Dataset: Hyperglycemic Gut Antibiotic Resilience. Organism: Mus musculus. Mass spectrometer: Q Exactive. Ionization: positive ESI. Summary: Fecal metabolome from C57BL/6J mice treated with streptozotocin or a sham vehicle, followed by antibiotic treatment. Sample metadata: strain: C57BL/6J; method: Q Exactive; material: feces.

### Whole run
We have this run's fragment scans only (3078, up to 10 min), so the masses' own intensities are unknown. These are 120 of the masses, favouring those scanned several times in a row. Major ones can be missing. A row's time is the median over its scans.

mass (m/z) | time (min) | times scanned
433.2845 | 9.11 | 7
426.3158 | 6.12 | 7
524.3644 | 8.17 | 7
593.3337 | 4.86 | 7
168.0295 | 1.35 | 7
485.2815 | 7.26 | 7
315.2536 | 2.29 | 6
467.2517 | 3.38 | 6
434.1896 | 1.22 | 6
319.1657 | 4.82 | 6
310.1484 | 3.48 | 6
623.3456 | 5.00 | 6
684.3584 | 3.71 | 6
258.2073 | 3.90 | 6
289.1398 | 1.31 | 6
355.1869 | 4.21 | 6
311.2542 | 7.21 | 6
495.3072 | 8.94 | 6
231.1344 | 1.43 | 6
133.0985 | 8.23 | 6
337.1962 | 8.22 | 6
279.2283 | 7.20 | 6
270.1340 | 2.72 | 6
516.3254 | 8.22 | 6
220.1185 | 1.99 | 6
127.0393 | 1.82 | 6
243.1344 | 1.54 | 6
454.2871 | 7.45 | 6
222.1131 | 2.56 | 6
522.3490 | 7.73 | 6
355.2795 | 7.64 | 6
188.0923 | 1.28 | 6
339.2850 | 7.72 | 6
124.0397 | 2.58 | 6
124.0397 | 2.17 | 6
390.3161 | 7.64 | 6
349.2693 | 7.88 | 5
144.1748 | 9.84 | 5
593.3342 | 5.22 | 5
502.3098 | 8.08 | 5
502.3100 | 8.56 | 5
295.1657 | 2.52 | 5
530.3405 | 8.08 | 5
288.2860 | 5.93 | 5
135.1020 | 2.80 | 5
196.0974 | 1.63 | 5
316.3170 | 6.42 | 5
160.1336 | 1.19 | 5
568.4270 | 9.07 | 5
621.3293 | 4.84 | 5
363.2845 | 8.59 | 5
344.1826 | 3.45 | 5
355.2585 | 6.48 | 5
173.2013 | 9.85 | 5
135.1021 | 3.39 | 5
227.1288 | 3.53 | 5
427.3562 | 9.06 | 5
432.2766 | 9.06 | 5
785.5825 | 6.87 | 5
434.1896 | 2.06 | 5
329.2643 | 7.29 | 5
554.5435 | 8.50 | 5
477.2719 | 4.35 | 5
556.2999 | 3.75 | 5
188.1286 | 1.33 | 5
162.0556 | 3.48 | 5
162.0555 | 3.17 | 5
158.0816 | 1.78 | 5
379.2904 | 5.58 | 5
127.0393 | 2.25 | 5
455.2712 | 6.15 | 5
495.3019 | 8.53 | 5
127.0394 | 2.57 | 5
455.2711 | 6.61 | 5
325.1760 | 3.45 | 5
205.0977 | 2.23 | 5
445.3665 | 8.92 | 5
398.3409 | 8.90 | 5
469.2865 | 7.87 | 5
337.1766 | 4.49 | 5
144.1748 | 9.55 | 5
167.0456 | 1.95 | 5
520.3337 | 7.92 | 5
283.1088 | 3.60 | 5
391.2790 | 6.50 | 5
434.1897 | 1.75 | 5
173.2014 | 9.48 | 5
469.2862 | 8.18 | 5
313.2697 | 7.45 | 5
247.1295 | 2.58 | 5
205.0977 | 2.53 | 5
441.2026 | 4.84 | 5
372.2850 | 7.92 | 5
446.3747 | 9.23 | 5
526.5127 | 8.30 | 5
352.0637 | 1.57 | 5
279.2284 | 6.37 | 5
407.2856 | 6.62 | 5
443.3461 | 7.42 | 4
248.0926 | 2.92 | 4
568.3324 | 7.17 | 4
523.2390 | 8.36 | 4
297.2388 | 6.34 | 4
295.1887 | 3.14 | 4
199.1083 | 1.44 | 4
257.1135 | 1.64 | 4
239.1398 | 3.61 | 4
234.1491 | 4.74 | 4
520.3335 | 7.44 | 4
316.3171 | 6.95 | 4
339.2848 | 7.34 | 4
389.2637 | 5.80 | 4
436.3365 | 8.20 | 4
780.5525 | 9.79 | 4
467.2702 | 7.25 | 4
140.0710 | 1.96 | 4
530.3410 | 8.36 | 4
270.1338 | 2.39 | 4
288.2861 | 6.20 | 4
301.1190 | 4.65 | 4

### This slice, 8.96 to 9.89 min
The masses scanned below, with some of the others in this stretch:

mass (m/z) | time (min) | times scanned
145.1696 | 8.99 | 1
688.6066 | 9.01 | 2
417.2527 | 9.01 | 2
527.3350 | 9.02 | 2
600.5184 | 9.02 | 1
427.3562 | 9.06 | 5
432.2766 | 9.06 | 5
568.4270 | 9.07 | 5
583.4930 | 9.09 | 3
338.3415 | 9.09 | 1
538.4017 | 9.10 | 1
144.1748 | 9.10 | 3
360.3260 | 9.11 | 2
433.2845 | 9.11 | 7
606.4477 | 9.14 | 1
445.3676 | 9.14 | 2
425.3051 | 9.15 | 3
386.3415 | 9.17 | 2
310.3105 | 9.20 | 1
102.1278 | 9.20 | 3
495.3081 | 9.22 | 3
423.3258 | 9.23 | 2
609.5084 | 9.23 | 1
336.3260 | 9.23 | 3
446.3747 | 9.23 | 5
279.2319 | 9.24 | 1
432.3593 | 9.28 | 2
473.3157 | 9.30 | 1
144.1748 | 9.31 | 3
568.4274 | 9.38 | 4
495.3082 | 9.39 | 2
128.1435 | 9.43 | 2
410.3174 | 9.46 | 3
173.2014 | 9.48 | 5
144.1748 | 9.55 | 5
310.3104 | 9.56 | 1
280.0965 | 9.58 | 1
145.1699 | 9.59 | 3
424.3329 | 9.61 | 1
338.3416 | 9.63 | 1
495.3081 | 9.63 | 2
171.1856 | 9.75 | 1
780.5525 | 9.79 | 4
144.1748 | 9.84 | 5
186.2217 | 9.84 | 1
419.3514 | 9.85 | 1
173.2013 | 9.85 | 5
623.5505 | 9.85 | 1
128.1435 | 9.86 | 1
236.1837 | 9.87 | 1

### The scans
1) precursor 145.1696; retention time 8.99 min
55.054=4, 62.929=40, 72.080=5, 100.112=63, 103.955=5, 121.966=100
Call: Likely formula C8H20N2 ([M+H]+, ion C8H21N2+). Some main peaks are unassigned, so the spectrum may be mixed.

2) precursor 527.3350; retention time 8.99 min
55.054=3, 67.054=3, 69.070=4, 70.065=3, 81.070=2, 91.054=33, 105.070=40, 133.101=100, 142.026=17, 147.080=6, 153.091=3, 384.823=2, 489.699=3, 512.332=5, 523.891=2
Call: Likely formula C32H46O6 ([M+H]+, ion C32H47O6+).
Peak formulas, by exact mass: 91.054 C7H7+ | 105.070 C8H9+ | 133.101 C10H13+ | 147.080 C10H11O+

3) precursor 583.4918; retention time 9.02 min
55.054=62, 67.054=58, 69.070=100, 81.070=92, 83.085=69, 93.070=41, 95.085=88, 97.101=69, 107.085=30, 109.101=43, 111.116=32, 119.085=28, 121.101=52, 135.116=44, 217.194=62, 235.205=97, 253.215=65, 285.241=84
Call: Tentative composition C35H67O6+. Another ion of the same compound would help confirm this.
Peak formulas, by exact mass: 55.054 C4H7+ | 67.054 C5H7+ | 69.070 C5H9+ | 81.070 C6H9+ | 83.085 C6H11+ | 93.070 C7H9+ | 95.085 C7H11+ | 97.101 C7H13+ | 107.085 C8H11+ | 109.101 C8H13+ | 111.116 C8H15+ | 119.085 C9H11+ | 121.101 C9H13+ | 135.116 C10H15+ | 217.194 C16H25+ | 235.205 C16H27O+ | 253.215 C16H29O2+ | 285.241 C17H33O3+

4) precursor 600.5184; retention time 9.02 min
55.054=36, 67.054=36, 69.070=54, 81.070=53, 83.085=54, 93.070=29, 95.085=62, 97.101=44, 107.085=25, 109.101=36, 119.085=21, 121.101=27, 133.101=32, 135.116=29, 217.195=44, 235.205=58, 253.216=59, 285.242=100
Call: Likely formula C35H66O6 ([M+NH4]+, ion C35H70NO6+).
Peak formulas, by exact mass: 55.054 C4H7+ | 67.054 C5H7+ | 69.070 C5H9+ | 81.070 C6H9+ | 83.085 C6H11+ | 93.070 C7H9+ | 95.085 C7H11+ | 97.101 C7H13+ | 107.085 C8H11+ | 109.101 C8H13+ | 119.085 C9H11+ | 121.101 C9H13+ | 133.101 C10H13+ | 135.116 C10H15+ | 217.195 C16H25+ | 235.205 C16H27O+ | 253.216 C16H29O2+ | 285.242 C17H33O3+

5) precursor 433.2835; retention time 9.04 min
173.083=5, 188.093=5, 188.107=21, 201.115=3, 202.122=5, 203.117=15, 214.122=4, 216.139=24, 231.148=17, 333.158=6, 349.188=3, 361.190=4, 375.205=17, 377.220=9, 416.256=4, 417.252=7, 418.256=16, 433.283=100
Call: Likely CCOc1ccc2c(c1)C(C)=CC(C)(C)N2c1cc(OCC)cc2c1NC(C)(C)C=C2C (C28H36N2O2, [M+H]+). Likely class: Quinolines and derivatives.
Peak formulas, by exact mass: 188.107 C12H14NO+ | 202.122 C13H16NO+ | 203.117 C12H15N2O+ | 214.122 C14H16NO+ | 216.139 C14H18NO+ | 231.148 C14H19N2O+ | 333.158 C21H21N2O2+ | 349.188 C22H25N2O2+ (C6H12 lost) | 361.190 C23H25N2O2+ (C5H12 lost) | 375.205 C24H27N2O2+ (C4H10 lost) | 377.220 C24H29N2O2+ (C4H8 lost) | 416.256 C28H34NO2+ (NH3 lost) | 417.252 C27H33N2O2+ (CH4 lost) | 433.283 precursor
Ranked candidates for C28H36N2O2 [M+H]+: CCOc1ccc2c(c1)C(C)=CC(C)(C)N2c1cc(OCC)cc2c1NC(C)(C)C=C2C, p=0.80 | other, p=0.20

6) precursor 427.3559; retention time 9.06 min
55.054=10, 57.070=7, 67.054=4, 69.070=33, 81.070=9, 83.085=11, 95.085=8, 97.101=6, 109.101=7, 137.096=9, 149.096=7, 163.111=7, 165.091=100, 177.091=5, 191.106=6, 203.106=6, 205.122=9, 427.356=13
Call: Likely formula C29H46O2 ([M+H]+, ion C29H47O2+).
Peak formulas, by exact mass: 55.054 C4H7+ | 57.070 C4H9+ | 67.054 C5H7+ | 69.070 C5H9+ | 81.070 C6H9+ | 83.085 C6H11+ | 95.085 C7H11+ | 97.101 C7H13+ | 109.101 C8H13+ | 137.096 C9H13O+ | 149.096 C10H13O+ | 163.111 C11H15O+ | 165.091 C10H13O2+ | 177.091 C11H13O2+ | 191.106 C12H15O2+ | 203.106 C13H15O2+ | 205.122 C13H17O2+ | 427.356 precursor
Ranked candidates for C29H46O2 [M+H]+: CC(C)=CCCC(C)=CCCC(C)CCCC1(C)CCc2c(C)c(O)c(C)c(C)c2O1, p=0.49 | other, p=0.51

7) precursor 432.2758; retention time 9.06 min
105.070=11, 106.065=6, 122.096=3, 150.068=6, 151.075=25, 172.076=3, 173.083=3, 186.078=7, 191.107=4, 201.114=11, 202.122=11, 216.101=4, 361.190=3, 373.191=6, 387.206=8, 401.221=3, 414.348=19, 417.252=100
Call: Low-mass fragments fit 106.065 C7H8N+, 105.070 C8H9+. Formula candidates: C25H38NO5+, score 0.45.

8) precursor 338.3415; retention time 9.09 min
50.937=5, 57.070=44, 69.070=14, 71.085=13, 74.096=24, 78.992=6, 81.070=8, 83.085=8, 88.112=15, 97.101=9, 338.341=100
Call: Likely formula C22H43NO ([M+H]+, ion C22H44NO+).
Peak formulas, by exact mass: 57.070 C4H9+ | 69.070 C5H9+ | 71.085 C5H11+ | 74.096 C4H12N+ | 81.070 C6H9+ | 83.085 C6H11+ | 88.112 C5H14N+ | 97.101 C7H13+ | 338.341 precursor

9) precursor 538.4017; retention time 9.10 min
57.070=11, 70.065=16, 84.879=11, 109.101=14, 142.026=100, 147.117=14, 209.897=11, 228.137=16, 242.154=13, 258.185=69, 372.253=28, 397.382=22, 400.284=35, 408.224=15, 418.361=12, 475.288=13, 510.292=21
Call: Likely formula C31H56NO4P ([M+H]+, ion C31H57NO4P+). This scan alone may not settle the call.
Peak formulas, by exact mass: 57.070 C4H9+ | 70.065 C4H8N+ | 109.101 C8H13+ | 142.026 C2H9NO4P+ | 147.117 C11H15+ | 258.185 C17H24NO+ | 397.382 C29H49+
Ranked candidates: CCC(CCC(C)C1CCC2C3CC=C4CC(OP(=O)(O)OCCN)CCC4(C)C3CCC12C)C(C)C as [M+H]+, p=0.08 | C=COP(=O)(OCC)OC1CCC2(C)C(=CCC3C2CCC2(C)C(C(C)CCCC(C)C)CCC32)C1 as [M+NH4]+, p=0.04 | other, p=0.88

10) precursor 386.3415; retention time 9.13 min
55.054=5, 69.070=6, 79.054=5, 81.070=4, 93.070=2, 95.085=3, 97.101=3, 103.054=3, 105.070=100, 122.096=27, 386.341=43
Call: Tentatively the lipid FA 18:1 amide of phenethylamine (C26H43NO, [M+H]+).
Peak formulas, by exact mass: 55.054 C4H7+ | 69.070 C5H9+ | 79.054 C6H7+ | 105.070 C8H9+ | 122.096 C8H12N+ | 386.341 precursor

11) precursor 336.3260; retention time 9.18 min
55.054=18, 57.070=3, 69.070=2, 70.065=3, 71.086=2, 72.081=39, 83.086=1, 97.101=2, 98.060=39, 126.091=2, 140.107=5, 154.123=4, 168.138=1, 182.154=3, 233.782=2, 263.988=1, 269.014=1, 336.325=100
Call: Likely formula C22H41NO ([M+H]+, ion C22H42NO+). Likely class: Pyrrolidines.
Peak formulas, by exact mass: 55.054 C4H7+ | 57.070 C4H9+ | 69.070 C5H9+ | 70.065 C4H8N+ | 71.086 C5H11+ | 72.081 C4H10N+ | 97.101 C7H13+ | 98.060 C5H8NO+ | 126.091 C7H12NO+ | 140.107 C8H14NO+ | 154.123 C9H16NO+ | 182.154 C11H20NO+ | 336.325 precursor

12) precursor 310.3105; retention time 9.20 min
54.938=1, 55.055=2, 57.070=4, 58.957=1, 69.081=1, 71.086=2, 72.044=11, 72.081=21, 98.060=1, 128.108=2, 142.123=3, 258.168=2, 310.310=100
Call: [M+H]+ of C20H39NO; probably 1-Hexadecanoylpyrrolidine, CCCCCCCCCCCCCCCC(=O)N1CCCC1 or a near isomer. Likely class: Pyrrolidines.
Peak formulas, by exact mass: 55.055 C4H7+ | 57.070 C4H9+ | 71.086 C5H11+ | 72.044 C3H6NO+ | 72.081 C4H10N+ | 98.060 C5H8NO+ | 128.108 C7H14NO+ | 142.123 C8H16NO+ | 310.310 precursor

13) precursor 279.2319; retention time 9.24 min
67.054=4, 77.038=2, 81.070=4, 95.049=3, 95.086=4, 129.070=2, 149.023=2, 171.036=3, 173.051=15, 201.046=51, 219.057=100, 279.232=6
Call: Ion formula C18H31O2+; adduct and structure open. This scan alone may not settle the call.

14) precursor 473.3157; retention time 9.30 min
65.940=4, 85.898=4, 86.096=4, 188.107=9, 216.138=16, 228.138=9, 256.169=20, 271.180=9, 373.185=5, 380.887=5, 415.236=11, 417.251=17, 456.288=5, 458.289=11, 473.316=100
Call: Losses from the precursor: NH3 to 456.288, C4H8 to 417.251. Low-mass fragments fit 86.096 C5H12N+. Formula candidates: C26H41N4O4+, score 0.14.

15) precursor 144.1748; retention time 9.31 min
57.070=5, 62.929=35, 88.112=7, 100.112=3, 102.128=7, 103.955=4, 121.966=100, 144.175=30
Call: Tentative composition C9H22N+. Some main peaks are unassigned, so the spectrum may be mixed.

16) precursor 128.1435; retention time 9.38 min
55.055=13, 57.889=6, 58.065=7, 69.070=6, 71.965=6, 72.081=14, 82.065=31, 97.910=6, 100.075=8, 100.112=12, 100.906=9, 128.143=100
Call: Ion formula C8H18N+; adduct and structure open.

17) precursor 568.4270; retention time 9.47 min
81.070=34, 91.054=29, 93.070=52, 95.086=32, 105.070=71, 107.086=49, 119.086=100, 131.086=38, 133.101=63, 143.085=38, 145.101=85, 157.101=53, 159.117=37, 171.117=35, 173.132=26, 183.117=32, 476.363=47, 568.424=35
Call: Low-mass fragments fit 159.117 C12H15+, 157.101 C12H13+, 145.101 C11H13+, 143.085 C11H11+, 133.101 C10H13+, 131.086 C10H11+, 119.086 C9H11+, 107.086 C8H11+, 105.070 C8H9+, 95.086 C7H11+, 93.070 C7H9+, 81.070 C6H9+.

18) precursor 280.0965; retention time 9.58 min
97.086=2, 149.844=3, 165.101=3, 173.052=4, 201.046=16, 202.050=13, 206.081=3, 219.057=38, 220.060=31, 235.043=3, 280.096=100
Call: Likely calcium adduct ion: CaC11H18N3O3+.

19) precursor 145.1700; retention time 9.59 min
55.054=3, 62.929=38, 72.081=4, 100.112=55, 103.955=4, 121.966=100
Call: Likely formula C8H20N2 ([M+H]+, ion C8H21N2+). Some main peaks are unassigned, so the spectrum may be mixed.

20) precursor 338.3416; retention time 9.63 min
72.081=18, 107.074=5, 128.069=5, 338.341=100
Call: Tentative composition C22H44NO+.
Peak formulas, by exact mass: 72.081 C4H10N+ | 338.341 precursor

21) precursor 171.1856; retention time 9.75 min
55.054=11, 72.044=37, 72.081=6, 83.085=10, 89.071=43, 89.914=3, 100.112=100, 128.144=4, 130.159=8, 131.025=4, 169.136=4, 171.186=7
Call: Likely formula C10H22N2 ([M+H]+, ion C10H23N2+).
Peak formulas, by exact mass: 55.054 C4H7+ | 72.081 C4H10N+ (C6H13N lost) | 83.085 C6H11+ (C4H12N2 lost) | 100.112 C6H14N+ (C4H9N lost) | 130.159 C8H20N+ (C2H3N lost) | 171.186 precursor

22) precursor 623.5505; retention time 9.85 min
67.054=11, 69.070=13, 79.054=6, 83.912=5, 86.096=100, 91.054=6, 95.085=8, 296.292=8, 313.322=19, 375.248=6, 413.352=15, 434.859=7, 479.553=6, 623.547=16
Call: Low-mass fragments fit 95.085 C7H11+, 91.054 C7H7+, 86.096 C5H12N+, 79.054 C6H7+, 69.070 C5H9+, 67.054 C5H7+. Formula candidates: C41H71N2O2+, score 0.24.

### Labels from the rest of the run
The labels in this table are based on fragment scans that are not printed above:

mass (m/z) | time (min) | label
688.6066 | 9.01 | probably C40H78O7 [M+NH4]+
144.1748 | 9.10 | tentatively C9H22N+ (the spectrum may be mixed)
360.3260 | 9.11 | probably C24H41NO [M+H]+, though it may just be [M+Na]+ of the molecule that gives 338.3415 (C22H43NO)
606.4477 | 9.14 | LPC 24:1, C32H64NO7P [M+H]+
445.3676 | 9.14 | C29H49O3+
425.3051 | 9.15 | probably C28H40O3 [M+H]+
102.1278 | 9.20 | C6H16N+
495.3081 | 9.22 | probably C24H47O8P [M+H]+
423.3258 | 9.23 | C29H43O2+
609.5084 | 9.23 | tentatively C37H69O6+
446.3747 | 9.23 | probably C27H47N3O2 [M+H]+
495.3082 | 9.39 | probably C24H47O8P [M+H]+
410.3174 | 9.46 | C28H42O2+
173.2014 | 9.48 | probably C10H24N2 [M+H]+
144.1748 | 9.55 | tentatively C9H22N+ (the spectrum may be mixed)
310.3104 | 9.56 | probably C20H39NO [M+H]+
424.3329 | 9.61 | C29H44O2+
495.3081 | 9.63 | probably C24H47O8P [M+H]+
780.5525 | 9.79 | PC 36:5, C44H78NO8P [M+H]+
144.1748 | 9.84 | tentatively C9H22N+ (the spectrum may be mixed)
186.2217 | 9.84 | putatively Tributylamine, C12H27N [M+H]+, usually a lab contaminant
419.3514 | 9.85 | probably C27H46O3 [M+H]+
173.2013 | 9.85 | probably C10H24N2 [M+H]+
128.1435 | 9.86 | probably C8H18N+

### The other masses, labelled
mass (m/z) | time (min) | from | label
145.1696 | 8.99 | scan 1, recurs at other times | probably C8H20N2 [M+H]+ (the spectrum may be mixed) (perhaps background, or a peak's tail)
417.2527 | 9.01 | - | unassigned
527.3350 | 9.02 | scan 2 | probably C32H46O6 [M+H]+
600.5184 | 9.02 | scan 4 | probably C35H66O6 [M+NH4]+
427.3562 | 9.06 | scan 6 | probably C29H46O2 [M+H]+
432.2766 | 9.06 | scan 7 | unassigned
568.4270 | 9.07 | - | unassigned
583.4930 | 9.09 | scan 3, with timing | probably [M+H]+ of the molecule that gives 600.5184 (C35H66O6)
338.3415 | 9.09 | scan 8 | probably C22H43NO [M+H]+
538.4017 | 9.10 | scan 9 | probably C31H56NO4P [M+H]+
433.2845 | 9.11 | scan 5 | likely CCOc1ccc2c(c1)C(C)=CC(C)(C)N2c1cc(OCC)cc2c1NC(C)(C)C=C2C, C28H36N2O2 [M+H]+, usually a lab contaminant
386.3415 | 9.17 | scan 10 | tentatively FA 18:1 amide of phenethylamine, C26H43NO [M+H]+
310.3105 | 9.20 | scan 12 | likely 1-Hexadecanoylpyrrolidine or an isomer, C20H39NO [M+H]+
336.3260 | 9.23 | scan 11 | probably C22H41NO [M+H]+
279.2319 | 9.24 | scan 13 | probably C18H31O2+
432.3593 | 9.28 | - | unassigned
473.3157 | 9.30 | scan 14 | unassigned
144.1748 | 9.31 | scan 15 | tentatively C9H22N+ (the spectrum may be mixed)
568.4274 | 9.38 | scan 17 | unassigned
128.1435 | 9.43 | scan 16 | probably C8H18N+
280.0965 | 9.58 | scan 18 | probably a calcium adduct ion
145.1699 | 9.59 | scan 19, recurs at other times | probably C8H20N2 [M+H]+ (the spectrum may be mixed) (perhaps background, or a peak's tail)
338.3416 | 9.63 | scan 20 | tentatively C22H44NO+
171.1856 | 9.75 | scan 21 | probably C10H22N2 [M+H]+
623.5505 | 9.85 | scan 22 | unassigned
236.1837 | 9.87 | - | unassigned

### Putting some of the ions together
- At 9.02 min, 2 masses probably come from one molecule, C35H66O6: 600.5184 [M+NH4]+ and 583.4930 [M+H]+.